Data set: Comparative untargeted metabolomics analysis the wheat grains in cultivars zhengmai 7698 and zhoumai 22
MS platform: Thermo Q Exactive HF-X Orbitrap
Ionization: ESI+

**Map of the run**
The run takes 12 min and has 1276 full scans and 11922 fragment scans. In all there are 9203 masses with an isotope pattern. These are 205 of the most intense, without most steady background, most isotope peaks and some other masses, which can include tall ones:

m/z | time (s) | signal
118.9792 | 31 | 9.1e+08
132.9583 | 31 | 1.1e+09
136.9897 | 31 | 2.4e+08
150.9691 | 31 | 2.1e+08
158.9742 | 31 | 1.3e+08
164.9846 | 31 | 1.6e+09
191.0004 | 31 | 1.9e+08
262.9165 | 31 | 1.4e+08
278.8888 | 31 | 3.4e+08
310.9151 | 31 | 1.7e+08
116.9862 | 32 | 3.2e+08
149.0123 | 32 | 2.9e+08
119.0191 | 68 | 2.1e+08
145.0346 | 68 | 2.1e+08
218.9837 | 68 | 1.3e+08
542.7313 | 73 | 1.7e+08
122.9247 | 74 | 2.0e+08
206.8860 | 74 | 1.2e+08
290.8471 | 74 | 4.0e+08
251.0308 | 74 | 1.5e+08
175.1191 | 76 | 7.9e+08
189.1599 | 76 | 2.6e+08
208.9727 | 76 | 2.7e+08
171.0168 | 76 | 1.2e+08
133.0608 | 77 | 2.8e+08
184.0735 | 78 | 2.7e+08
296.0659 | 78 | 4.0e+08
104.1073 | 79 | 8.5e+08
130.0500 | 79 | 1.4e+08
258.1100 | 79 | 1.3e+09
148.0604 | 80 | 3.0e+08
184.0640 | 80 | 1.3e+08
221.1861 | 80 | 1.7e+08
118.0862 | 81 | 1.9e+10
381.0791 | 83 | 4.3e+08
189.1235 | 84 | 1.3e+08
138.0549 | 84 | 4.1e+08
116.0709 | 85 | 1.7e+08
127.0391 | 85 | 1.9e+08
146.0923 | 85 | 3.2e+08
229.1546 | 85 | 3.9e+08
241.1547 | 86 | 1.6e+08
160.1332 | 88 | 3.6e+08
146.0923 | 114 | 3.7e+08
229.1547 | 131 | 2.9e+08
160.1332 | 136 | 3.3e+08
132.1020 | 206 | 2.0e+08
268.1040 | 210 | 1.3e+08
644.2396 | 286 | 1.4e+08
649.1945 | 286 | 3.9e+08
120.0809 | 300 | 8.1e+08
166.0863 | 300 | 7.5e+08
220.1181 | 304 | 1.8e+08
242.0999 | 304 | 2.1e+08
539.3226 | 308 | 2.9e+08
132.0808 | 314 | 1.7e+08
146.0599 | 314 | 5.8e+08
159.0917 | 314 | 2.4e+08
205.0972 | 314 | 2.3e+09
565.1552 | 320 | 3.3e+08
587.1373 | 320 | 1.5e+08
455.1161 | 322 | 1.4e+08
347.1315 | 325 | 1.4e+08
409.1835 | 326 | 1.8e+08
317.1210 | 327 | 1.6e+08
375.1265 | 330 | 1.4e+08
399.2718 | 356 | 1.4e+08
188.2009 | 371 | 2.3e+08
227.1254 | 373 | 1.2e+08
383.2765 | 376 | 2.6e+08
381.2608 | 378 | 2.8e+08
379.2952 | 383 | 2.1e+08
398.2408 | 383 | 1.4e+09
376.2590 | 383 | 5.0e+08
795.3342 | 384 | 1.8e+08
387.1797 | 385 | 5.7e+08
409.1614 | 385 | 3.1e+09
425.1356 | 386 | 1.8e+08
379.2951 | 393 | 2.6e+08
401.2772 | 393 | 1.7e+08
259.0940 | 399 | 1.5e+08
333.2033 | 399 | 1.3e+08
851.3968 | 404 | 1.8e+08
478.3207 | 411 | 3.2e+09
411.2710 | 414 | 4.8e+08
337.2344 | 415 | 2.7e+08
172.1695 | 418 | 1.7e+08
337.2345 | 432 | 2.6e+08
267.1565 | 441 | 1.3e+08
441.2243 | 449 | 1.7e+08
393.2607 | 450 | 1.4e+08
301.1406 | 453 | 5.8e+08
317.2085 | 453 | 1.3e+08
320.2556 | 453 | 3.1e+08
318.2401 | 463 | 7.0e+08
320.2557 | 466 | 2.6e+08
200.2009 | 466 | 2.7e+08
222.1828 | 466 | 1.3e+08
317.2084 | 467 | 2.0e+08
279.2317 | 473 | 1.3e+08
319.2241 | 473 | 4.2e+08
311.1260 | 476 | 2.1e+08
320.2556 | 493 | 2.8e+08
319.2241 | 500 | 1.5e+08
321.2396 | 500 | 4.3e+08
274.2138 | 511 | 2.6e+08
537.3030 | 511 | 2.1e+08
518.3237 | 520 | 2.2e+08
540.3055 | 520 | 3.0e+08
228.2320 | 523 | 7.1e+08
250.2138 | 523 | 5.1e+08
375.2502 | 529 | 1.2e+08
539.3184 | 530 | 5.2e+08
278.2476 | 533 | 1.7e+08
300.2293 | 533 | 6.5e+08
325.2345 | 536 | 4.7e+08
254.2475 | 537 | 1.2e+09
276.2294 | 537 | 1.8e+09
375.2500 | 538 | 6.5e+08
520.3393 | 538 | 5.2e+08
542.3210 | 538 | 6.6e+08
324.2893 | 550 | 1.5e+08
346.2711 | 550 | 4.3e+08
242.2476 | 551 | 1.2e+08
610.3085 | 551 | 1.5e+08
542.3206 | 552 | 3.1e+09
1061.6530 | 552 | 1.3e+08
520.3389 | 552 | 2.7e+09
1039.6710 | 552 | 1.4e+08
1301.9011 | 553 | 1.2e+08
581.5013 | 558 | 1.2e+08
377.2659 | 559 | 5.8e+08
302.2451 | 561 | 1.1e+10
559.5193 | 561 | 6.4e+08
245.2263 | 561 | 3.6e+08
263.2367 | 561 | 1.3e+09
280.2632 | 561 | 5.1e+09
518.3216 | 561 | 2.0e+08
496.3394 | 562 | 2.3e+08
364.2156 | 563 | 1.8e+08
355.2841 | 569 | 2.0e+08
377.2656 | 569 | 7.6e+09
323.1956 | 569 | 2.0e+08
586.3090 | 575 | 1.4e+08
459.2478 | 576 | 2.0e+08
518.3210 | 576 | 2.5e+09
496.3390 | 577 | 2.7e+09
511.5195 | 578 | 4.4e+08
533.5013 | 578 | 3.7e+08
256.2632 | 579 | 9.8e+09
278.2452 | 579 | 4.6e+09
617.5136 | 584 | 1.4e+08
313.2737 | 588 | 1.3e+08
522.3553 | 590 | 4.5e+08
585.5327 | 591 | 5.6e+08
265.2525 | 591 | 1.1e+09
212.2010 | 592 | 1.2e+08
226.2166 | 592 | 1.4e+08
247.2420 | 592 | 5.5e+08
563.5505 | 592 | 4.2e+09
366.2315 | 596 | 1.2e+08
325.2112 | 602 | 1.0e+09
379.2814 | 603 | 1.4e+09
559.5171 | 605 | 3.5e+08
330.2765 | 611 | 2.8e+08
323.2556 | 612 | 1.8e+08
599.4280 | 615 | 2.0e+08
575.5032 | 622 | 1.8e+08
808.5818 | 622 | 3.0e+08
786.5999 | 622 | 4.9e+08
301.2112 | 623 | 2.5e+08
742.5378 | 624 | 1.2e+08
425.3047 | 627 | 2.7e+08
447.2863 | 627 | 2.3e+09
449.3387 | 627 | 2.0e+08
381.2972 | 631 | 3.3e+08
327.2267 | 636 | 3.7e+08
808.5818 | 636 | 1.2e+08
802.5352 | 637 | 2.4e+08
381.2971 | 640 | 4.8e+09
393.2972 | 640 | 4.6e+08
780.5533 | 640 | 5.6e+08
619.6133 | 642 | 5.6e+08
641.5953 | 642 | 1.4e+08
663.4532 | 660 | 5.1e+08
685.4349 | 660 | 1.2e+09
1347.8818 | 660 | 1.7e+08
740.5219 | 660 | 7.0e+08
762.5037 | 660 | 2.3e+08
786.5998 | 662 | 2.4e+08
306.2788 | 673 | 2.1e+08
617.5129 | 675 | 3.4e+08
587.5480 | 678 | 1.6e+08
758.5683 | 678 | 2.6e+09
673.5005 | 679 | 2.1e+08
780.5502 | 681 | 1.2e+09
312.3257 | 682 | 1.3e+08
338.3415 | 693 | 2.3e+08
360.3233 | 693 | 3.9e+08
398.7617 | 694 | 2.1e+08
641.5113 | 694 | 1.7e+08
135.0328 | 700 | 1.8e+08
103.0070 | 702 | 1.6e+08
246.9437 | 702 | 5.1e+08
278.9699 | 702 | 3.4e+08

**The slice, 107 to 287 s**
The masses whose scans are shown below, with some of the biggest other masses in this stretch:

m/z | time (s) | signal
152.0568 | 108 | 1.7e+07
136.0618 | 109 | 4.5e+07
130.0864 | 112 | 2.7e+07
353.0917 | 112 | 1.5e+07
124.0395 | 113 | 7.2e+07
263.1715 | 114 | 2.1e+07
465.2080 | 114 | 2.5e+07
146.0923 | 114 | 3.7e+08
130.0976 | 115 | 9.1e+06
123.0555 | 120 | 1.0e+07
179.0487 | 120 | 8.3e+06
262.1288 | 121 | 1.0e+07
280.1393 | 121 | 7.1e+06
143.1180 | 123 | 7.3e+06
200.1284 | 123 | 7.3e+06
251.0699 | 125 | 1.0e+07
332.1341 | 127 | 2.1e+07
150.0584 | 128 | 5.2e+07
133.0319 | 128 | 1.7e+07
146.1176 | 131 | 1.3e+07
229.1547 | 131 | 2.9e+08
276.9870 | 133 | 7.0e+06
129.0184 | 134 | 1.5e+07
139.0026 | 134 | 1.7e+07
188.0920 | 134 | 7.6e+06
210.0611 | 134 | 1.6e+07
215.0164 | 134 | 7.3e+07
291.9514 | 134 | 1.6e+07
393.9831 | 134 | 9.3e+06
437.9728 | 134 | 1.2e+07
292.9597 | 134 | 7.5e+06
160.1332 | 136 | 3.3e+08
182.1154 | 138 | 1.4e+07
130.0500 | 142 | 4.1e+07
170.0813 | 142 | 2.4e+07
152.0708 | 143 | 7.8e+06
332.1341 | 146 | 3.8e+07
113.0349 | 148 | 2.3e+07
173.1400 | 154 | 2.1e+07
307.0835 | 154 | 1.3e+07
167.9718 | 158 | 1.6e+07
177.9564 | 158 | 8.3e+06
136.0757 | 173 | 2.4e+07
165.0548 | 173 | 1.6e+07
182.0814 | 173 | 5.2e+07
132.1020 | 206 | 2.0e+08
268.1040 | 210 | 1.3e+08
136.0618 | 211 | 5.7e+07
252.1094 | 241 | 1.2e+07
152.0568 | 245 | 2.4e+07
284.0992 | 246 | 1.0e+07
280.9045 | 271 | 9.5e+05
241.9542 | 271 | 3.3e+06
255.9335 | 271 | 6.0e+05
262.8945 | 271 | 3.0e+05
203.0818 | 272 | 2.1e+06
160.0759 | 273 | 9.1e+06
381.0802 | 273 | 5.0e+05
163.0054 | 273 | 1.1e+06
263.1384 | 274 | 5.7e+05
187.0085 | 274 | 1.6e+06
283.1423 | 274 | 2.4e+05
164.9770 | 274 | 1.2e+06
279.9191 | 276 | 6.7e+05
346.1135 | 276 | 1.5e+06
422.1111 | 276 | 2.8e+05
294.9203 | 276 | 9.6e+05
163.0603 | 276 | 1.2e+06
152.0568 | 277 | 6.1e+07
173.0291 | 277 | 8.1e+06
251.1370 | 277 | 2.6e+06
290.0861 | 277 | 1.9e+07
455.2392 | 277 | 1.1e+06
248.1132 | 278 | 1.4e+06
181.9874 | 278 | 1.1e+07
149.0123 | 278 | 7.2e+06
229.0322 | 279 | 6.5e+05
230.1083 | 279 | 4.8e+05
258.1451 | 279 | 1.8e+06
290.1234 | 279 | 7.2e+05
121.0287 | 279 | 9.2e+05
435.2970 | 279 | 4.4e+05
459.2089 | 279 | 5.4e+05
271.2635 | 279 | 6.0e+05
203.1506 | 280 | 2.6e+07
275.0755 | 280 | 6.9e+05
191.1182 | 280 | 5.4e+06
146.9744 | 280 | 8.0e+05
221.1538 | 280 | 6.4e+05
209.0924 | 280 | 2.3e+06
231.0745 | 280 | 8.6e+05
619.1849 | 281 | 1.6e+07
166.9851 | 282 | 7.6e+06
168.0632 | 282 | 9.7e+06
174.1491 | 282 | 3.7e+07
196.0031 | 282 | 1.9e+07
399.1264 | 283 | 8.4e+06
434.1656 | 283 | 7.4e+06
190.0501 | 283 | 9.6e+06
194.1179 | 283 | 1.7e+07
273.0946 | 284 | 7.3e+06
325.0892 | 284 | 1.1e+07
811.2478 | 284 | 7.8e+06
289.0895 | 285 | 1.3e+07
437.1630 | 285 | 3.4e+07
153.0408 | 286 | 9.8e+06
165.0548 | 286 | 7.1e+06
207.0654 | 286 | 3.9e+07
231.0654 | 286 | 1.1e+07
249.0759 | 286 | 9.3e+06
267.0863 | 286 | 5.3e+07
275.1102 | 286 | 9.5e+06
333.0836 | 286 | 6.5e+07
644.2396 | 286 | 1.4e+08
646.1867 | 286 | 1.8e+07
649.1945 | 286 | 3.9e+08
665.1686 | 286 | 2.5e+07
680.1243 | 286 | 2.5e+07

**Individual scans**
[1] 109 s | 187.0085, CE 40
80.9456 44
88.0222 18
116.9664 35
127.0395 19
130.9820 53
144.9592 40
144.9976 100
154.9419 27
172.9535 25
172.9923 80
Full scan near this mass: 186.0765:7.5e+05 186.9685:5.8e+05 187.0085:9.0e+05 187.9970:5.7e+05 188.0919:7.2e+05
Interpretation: Precursor loses C2H2O to 144.9976. Fragments with one fitting formula: 127.0395 C6H7O3+. The spectrum may be mixed.

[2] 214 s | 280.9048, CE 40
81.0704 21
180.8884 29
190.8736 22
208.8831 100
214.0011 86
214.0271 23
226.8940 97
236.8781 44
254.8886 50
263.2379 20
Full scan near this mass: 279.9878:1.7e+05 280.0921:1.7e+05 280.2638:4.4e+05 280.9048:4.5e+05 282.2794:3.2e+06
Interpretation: Likely inorganic or metal-containing ion. The spectrum may be mixed.

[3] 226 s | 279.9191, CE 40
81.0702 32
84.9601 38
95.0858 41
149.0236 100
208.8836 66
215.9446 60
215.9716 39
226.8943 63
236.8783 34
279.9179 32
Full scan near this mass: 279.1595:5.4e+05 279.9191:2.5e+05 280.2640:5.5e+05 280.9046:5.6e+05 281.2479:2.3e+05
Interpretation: Not annotated. The spectrum may be mixed.

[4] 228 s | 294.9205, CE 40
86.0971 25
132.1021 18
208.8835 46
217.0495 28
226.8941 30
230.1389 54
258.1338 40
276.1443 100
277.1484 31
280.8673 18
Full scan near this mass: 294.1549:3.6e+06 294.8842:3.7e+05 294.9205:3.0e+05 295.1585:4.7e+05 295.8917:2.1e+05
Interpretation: Likely inorganic or metal-containing ion. A better scan would help confirm this. The spectrum may be mixed.

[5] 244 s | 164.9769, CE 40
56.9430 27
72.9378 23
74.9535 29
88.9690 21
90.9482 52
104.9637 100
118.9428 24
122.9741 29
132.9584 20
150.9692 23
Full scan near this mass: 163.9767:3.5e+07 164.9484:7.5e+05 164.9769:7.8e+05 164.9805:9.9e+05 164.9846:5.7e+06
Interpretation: Likely inorganic or metal-containing ion. The spectrum may be mixed.

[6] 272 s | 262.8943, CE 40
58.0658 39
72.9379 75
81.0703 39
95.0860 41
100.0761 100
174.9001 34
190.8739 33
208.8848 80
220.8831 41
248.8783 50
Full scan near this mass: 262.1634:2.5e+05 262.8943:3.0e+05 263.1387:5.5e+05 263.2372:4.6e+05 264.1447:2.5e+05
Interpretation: Fragments with one fitting formula: 58.0658 C3H8N+. The spectrum may be mixed.

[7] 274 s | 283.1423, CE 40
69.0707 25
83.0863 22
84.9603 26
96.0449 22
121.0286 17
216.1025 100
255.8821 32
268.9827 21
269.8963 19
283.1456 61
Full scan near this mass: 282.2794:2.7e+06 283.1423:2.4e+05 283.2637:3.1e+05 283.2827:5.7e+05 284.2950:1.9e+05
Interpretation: Fragments with one fitting formula: 96.0449 C5H6NO+, 83.0863 C6H11+, 69.0707 C5H9+. The spectrum may be mixed.

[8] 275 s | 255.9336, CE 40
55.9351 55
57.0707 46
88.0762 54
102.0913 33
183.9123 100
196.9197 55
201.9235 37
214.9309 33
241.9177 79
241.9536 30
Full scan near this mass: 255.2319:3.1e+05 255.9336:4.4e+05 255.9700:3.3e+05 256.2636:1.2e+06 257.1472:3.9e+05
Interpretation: Likely inorganic or metal-containing ion. The spectrum may be mixed.

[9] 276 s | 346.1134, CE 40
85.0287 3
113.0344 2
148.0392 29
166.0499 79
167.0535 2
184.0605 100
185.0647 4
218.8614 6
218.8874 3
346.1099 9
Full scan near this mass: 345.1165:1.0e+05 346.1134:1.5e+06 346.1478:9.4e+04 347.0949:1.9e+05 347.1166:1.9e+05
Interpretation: C14H20NO9+; most likely C14H19NO9 as [M+H]+. No structure assigned.
Annotated peaks:
184.0605 C8H10NO4+
166.0499 C8H8NO3+
148.0392 C8H6NO2+

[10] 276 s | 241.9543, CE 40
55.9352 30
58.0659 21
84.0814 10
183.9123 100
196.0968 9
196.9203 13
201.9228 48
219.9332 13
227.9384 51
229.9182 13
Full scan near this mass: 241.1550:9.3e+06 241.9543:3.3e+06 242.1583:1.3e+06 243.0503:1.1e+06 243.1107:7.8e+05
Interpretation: Likely inorganic or metal-containing ion.

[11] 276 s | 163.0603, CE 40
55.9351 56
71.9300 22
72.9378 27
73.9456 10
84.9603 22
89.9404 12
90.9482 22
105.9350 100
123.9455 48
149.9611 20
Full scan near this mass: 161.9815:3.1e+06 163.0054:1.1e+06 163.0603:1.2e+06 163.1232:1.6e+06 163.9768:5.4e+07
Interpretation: Likely inorganic or metal-containing ion. The spectrum may be mixed.

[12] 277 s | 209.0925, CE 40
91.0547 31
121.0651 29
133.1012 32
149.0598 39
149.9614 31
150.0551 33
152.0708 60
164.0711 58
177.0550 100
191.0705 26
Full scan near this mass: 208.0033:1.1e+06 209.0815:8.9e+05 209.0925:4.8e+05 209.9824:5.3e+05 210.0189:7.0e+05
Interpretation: Ion formula probably C10H13N2O3+. The spectrum may be mixed.
Annotated peaks:
164.0711 C9H10NO2+
152.0708 C8H10NO2+
150.0551 C8H8NO2+
149.0598 C9H9O2+
121.0651 C8H9O+
91.0547 C7H7+

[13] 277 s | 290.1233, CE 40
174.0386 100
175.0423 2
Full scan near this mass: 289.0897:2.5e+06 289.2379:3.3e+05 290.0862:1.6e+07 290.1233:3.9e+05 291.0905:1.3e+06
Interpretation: The ion is C12H20NO7+. Another ion of the same compound would help confirm this. The spectrum may be mixed.

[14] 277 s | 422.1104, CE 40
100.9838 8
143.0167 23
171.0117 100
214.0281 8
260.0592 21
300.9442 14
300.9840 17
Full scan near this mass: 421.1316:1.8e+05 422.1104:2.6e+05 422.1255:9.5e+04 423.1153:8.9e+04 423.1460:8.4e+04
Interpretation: C16H24NO10S+; most likely C16H23NO10S as [M+H]+. No structure assigned.
Annotated peaks:
260.0592 C10H14NO5S+
171.0117 C7H7O3S+
143.0167 C6H7O2S+

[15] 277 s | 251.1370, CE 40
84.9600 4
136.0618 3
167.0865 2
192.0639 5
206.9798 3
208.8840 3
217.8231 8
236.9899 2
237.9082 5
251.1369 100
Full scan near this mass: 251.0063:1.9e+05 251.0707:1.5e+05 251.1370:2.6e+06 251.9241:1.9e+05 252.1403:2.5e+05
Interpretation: The ion is C11H20N2NaO3+. Another ion of the same compound would help confirm this.

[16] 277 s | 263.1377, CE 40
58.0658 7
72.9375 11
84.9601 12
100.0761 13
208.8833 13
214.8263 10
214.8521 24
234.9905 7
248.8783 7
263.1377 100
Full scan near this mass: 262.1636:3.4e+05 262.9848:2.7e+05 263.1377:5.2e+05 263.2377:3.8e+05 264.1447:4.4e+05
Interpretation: Fragments with one fitting formula: 100.0761 C5H10NO+, 58.0658 C3H8N+. The spectrum may be mixed.

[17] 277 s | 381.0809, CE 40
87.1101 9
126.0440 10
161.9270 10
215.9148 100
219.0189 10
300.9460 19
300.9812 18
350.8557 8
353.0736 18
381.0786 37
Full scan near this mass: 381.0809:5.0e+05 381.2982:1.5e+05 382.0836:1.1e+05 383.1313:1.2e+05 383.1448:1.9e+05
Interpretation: Likely inorganic or metal-containing ion.

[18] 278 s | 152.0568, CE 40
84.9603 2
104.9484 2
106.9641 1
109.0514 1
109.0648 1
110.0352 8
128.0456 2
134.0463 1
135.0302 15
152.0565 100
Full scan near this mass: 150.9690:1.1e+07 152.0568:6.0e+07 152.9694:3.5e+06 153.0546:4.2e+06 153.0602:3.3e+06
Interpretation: Putatively guanine (C5H5N5O, [M+H]+): Nc1nc(O)c2[nH]cnc2n1. Belongs to Organoheterocyclic compounds > Imidazopyrimidines.
Annotated peaks:
152.0565 C5H6N5O+ precursor
135.0302 C5H3N4O+
134.0463 C5H4N5+
110.0352 C4H4N3O+
109.0514 C4H5N4+

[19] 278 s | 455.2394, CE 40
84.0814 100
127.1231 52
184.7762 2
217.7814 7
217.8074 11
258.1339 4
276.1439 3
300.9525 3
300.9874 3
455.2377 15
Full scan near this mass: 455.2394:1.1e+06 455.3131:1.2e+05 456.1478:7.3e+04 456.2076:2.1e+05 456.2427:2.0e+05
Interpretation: Ranked ion formulas (unconfirmed): C22H35N2O8+, score 0.28. Fragments with one fitting formula: 127.1231 C7H15N2+, 84.0814 C5H10N+.

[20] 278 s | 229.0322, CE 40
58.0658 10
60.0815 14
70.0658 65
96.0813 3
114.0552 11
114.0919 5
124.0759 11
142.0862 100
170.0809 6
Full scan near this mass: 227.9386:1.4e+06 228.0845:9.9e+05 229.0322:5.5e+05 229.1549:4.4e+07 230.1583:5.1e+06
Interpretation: Unassigned. The spectrum may be mixed.

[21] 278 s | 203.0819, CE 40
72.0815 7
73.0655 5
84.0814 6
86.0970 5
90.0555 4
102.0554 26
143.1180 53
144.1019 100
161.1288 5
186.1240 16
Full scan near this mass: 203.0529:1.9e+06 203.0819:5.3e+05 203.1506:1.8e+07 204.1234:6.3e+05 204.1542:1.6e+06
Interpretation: Ion formula probably C11H11N2O2+. Another ion of the same compound would help confirm this. Some main peaks are unassigned, so the spectrum may be mixed. The spectrum may be mixed.

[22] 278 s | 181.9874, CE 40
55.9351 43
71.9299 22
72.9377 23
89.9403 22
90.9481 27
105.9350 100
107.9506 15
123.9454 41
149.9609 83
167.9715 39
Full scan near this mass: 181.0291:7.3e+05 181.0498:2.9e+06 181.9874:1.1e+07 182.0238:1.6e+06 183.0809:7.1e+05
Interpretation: Likely inorganic or metal-containing ion.

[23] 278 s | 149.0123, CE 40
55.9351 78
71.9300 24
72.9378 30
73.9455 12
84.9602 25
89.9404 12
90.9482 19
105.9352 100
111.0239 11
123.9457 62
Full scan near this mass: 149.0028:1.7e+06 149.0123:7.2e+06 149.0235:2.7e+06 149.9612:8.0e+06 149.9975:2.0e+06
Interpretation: Likely inorganic or metal-containing ion. The spectrum may be mixed.

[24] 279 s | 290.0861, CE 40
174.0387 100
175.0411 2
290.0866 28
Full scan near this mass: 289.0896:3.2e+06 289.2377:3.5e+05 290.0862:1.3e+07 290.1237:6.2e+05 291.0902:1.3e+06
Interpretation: Tentatively 2'-Deoxyguanosine, N=c1nc(O)c2ncn(C3CC(O)C(CO)O3)c2[nH]1 or a related isomer (C10H13N5O4, [M+Na]+).
Candidates for C10H13N5O4 [M+Na]+, with the chance of each:
2'-Deoxyguanosine, N=c1nc(O)c2ncn(C3CC(O)C(CO)O3)c2[nH]1 36%
Nc1nc(=O)c2ncn(C3OC(CO)CC3O)c2[nH]1 5%
something else 59%
Annotated peaks:
290.0866 C10H13N5NaO4+ precursor
174.0387 C5H5N5NaO+

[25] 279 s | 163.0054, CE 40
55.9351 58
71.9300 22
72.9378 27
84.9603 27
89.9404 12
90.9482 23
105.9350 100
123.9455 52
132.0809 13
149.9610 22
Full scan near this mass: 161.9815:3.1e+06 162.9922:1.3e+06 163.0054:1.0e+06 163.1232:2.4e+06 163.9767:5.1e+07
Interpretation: Likely inorganic or metal-containing ion. The spectrum may be mixed.

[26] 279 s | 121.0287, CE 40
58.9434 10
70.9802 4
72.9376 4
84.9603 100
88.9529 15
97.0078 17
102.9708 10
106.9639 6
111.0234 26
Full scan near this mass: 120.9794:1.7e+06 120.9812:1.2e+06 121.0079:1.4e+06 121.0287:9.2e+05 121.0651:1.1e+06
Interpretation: The ion is C7H5O2+. Possibly formed in the source. Some main peaks are unassigned, so the spectrum may be mixed. The spectrum may be mixed.

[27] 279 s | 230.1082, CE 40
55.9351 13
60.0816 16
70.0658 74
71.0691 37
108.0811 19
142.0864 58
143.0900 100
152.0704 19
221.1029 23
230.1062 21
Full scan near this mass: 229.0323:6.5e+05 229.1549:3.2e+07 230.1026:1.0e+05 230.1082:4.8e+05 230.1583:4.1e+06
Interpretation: Unknown. The spectrum may be mixed.

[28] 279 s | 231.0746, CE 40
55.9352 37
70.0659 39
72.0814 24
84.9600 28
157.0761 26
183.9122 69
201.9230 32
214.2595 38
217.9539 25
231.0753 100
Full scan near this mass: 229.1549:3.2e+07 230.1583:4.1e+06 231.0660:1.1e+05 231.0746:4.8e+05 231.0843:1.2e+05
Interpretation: Ion formula probably C10H12N2NaO3+. Another ion of the same compound would help confirm this. The spectrum may be mixed.

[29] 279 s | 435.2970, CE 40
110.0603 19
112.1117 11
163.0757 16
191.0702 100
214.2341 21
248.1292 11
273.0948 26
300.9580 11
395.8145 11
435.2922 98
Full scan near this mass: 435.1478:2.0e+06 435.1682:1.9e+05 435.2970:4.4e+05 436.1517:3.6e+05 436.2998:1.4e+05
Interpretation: Ranked ion formulas (unconfirmed): C23H39N4O4+, score 0.16. Fragments with one fitting formula: 112.1117 C7H14N+, 110.0603 C6H8NO+. The spectrum may be mixed.

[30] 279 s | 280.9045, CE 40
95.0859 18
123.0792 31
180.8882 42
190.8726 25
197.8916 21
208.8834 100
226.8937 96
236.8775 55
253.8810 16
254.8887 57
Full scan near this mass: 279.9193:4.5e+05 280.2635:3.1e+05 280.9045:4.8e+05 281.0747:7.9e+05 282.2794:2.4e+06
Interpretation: Likely inorganic or metal-containing ion. The spectrum may be mixed.

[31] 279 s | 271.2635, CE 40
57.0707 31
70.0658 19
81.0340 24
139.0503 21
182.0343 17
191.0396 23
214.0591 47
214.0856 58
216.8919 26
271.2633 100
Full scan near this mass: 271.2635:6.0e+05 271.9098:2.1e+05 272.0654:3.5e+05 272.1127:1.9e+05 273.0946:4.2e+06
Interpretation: Fragments with one fitting formula: 70.0658 C4H8N+, 57.0707 C4H9+. The spectrum may be mixed.

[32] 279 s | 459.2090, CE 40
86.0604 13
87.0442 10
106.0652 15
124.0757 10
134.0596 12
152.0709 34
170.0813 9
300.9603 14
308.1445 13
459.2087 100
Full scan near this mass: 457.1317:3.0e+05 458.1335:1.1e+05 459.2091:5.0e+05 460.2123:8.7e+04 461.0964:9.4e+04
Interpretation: Fragments with one fitting formula: 152.0709 C8H10NO2+, 106.0652 C7H8N+, 87.0442 C4H7O2+, 86.0604 C4H8NO+.

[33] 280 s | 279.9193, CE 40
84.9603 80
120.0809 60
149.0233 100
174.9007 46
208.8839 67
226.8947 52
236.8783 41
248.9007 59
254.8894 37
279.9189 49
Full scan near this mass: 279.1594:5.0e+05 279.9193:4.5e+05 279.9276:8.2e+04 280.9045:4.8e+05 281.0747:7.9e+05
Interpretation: Not annotated. The spectrum may be mixed.

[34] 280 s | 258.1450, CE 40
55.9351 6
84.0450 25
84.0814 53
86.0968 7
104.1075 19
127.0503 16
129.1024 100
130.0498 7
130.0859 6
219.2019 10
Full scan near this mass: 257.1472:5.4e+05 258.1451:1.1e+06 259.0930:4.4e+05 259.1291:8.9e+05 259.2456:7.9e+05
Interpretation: Ion formula probably C11H20N3O4+. Likely class: Carboxylic acids and derivatives.
Annotated peaks:
130.0859 C6H12NO2+
130.0498 C5H8NO3+
129.1024 C6H13N2O+
127.0503 C5H7N2O2+
104.1075 C5H14NO+
86.0968 C5H12N+
84.0814 C5H10N+
84.0450 C4H6NO+

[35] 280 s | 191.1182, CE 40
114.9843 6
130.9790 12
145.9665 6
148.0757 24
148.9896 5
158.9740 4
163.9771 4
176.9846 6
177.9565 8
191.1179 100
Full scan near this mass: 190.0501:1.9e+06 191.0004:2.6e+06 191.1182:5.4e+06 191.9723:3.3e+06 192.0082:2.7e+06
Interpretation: Likely inorganic or metal-containing ion.

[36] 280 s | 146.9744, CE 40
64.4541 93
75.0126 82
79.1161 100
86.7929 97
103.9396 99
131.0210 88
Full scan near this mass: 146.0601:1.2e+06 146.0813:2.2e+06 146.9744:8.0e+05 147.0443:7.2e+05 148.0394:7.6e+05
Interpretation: Likely inorganic or metal-containing ion. A better scan would help confirm this. The spectrum may be mixed.

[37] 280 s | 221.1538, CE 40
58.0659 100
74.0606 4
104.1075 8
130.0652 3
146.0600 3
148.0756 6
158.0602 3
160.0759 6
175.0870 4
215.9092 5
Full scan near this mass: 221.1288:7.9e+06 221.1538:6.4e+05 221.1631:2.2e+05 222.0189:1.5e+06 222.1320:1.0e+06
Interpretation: Ion formula probably C14H21O2+. This spectrum alone may not be enough to confirm it. The spectrum may be mixed.

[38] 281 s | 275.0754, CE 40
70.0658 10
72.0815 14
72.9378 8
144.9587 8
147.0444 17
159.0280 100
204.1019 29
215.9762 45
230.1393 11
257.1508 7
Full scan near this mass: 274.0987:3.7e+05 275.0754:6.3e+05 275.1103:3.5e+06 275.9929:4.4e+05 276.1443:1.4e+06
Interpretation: Ion formula probably C10H12N4NaO4+. Another ion of the same compound would help confirm this. The spectrum may be mixed.
Annotated peaks:
159.0280 C5H4N4NaO+
72.0815 C4H10N+
70.0658 C4H8N+

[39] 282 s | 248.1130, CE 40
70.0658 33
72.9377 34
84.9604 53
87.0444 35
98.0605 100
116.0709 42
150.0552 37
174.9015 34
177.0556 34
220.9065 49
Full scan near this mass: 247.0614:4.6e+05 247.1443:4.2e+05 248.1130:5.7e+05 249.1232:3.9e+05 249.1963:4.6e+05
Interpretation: Precursor loses C5H8O4 to 116.0709. Fragments with one fitting formula: 116.0709 C5H10NO2+, 98.0605 C5H8NO+, 87.0444 C4H7O2+, 70.0658 C4H8N+. The spectrum may be mixed.

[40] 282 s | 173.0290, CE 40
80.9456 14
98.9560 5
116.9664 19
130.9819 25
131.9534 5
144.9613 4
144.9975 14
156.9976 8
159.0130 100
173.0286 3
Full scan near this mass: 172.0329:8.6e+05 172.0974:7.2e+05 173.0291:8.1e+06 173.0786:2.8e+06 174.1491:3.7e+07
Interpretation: Reads as magnesium adduct ion (MgC4H6N4ONa+).

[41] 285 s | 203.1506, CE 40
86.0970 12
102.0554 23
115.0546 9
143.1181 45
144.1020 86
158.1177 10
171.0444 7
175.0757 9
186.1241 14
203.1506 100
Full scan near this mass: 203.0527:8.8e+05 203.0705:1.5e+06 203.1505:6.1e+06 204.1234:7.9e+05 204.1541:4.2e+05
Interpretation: The ion is C8H19N4O2+. Likely class: Carboxylic acids and derivatives.
Annotated peaks:
203.1506 C8H19N4O2+ precursor
186.1241 C8H16N3O2+
144.1020 C7H14NO2+
143.1181 C7H15N2O+
102.0554 C4H8NO2+
86.0970 C5H12N+

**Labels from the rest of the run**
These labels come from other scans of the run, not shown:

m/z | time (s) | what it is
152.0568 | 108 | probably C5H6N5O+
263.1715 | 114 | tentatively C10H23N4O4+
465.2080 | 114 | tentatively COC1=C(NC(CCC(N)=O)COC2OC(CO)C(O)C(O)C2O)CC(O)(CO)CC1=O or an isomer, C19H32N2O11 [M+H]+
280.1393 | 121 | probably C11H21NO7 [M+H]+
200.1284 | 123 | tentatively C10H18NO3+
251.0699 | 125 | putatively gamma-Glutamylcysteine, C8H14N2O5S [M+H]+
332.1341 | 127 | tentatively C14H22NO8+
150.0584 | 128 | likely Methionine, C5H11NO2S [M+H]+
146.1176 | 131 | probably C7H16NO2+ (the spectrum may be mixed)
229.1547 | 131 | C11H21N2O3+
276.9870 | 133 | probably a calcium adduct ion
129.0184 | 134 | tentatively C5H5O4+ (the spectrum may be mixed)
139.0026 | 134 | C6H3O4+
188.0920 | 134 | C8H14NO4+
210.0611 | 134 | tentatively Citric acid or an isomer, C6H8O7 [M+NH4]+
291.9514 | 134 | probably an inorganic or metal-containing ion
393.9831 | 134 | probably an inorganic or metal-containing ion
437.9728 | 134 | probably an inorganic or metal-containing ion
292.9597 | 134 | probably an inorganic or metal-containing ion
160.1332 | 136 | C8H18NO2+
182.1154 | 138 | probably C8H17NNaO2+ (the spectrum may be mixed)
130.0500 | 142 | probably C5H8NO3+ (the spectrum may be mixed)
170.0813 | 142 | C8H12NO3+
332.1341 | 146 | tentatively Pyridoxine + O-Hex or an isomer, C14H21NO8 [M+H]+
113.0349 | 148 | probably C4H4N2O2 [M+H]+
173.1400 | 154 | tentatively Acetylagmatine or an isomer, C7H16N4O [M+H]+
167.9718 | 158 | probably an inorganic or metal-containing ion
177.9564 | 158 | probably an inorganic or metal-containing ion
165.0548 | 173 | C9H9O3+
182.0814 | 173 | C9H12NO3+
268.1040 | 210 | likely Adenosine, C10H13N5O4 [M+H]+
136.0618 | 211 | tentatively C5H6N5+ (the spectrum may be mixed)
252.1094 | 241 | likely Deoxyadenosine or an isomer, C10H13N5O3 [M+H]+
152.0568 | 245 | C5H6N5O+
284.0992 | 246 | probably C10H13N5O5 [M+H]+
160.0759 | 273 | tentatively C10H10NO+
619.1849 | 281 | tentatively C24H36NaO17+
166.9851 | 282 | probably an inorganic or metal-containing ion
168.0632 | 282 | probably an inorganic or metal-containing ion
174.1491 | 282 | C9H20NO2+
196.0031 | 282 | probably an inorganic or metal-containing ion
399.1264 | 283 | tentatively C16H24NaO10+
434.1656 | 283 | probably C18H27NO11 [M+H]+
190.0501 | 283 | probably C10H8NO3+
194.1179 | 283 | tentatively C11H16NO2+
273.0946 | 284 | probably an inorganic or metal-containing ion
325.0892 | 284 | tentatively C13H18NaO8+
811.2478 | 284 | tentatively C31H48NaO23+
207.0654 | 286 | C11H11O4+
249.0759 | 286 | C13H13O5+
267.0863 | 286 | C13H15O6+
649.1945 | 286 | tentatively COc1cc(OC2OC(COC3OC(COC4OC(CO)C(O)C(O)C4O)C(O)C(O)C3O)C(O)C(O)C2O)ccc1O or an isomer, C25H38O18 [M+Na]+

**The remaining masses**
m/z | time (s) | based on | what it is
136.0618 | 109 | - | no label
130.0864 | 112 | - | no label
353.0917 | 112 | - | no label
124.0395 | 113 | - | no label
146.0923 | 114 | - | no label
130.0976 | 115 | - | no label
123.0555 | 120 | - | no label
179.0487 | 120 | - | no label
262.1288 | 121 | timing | probably [M+H-H2O]+ of the molecule that gives 280.1393 (C11H21NO7)
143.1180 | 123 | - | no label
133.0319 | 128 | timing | probably [M+H-NH3]+ of the molecule that gives 150.0584 (likely Methionine)
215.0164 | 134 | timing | probably [M+Na]+ of the molecule that gives 210.0611 (tentatively Citric acid or an isomer)
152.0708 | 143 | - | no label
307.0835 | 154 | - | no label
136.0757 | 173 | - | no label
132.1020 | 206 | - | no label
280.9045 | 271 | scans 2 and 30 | probably an inorganic or metal-containing ion
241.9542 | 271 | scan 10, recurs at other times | probably an inorganic or metal-containing ion (perhaps background, or a peak's tail)
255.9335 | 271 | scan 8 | probably an inorganic or metal-containing ion
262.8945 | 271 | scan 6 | no label
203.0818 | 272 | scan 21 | tentatively C11H11N2O2+ (the spectrum may be mixed)
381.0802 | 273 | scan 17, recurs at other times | probably an inorganic or metal-containing ion (perhaps background, or a peak's tail)
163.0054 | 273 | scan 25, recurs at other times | probably an inorganic or metal-containing ion (perhaps background, or a peak's tail)
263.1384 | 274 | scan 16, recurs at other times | no label (perhaps background, or a peak's tail)
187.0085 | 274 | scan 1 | no label
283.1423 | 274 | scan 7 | no label
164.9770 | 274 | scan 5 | probably an inorganic or metal-containing ion
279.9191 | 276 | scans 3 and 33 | no label
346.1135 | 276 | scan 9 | probably C14H19NO9 [M+H]+
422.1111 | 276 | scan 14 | probably C16H23NO10S [M+H]+
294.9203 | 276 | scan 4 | probably an inorganic or metal-containing ion
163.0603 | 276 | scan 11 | probably an inorganic or metal-containing ion
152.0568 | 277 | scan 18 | putatively guanine, C5H5N5O [M+H]+
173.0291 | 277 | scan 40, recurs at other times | probably a magnesium adduct ion (perhaps background, or a peak's tail)
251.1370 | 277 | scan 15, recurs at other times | probably C11H20N2NaO3+ (perhaps background, or a peak's tail)
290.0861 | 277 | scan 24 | tentatively 2'-Deoxyguanosine or an isomer, C10H13N5O4 [M+Na]+
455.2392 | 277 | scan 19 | no label
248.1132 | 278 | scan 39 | no label
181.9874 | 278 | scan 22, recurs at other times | probably an inorganic or metal-containing ion (perhaps background, or a peak's tail)
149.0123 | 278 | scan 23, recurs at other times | probably an inorganic or metal-containing ion (perhaps background, or a peak's tail)
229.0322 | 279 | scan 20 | no label
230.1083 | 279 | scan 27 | no label
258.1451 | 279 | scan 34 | tentatively C11H20N3O4+
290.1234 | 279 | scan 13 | probably C12H20NO7+ (the spectrum may be mixed)
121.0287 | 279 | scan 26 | probably C7H5O2+ (the spectrum may be mixed)
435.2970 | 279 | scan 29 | no label
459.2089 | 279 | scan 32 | no label
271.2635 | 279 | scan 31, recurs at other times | no label (perhaps background, or a peak's tail)
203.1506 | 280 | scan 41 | C8H19N4O2+
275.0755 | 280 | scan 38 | tentatively C10H12N4NaO4+ (the spectrum may be mixed)
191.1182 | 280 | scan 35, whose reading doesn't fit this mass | no label
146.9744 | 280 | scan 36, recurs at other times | probably an inorganic or metal-containing ion (perhaps background, or a peak's tail)
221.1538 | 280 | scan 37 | tentatively C14H21O2+ (the spectrum may be mixed)
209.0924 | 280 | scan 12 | tentatively C10H13N2O3+ (the spectrum may be mixed)
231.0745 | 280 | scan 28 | tentatively C10H12N2NaO3+ (the spectrum may be mixed)
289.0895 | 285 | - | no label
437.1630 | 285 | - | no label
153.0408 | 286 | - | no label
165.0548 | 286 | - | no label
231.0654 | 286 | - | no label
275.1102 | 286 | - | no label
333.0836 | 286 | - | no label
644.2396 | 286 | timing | probably [M+NH4]+ of the molecule that gives 649.1945 (C25H38O18)
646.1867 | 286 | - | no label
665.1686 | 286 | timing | probably [M+K]+ of the molecule that gives 649.1945 (C25H38O18)
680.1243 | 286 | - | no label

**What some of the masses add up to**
- At 121 s, 2 masses probably come from one molecule, C11H21NO7: 280.1393 [M+H]+ and 262.1288 [M+H-H2O]+.
- At 128 s, 2 masses probably come from one molecule, likely Methionine (C5H11NO2S): 150.0584 [M+H]+ and 133.0319 [M+H-NH3]+.
- At 134 s, 2 masses probably come from one molecule, tentatively Citric acid or an isomer (C6H8O7): 210.0611 [M+NH4]+ and 215.0164 [M+Na]+.
- At 286 s, 3 masses probably come from one molecule, tentatively COc1cc(OC2OC(COC3OC(COC4OC(CO)C(O)C(O)C4O)C(O)C(O)C3O)C(O)C(O)C2O)ccc1O or an isomer (C25H38O18): 649.1945 [M+Na]+, 644.2396 [M+NH4]+ and 665.1686 [M+K]+.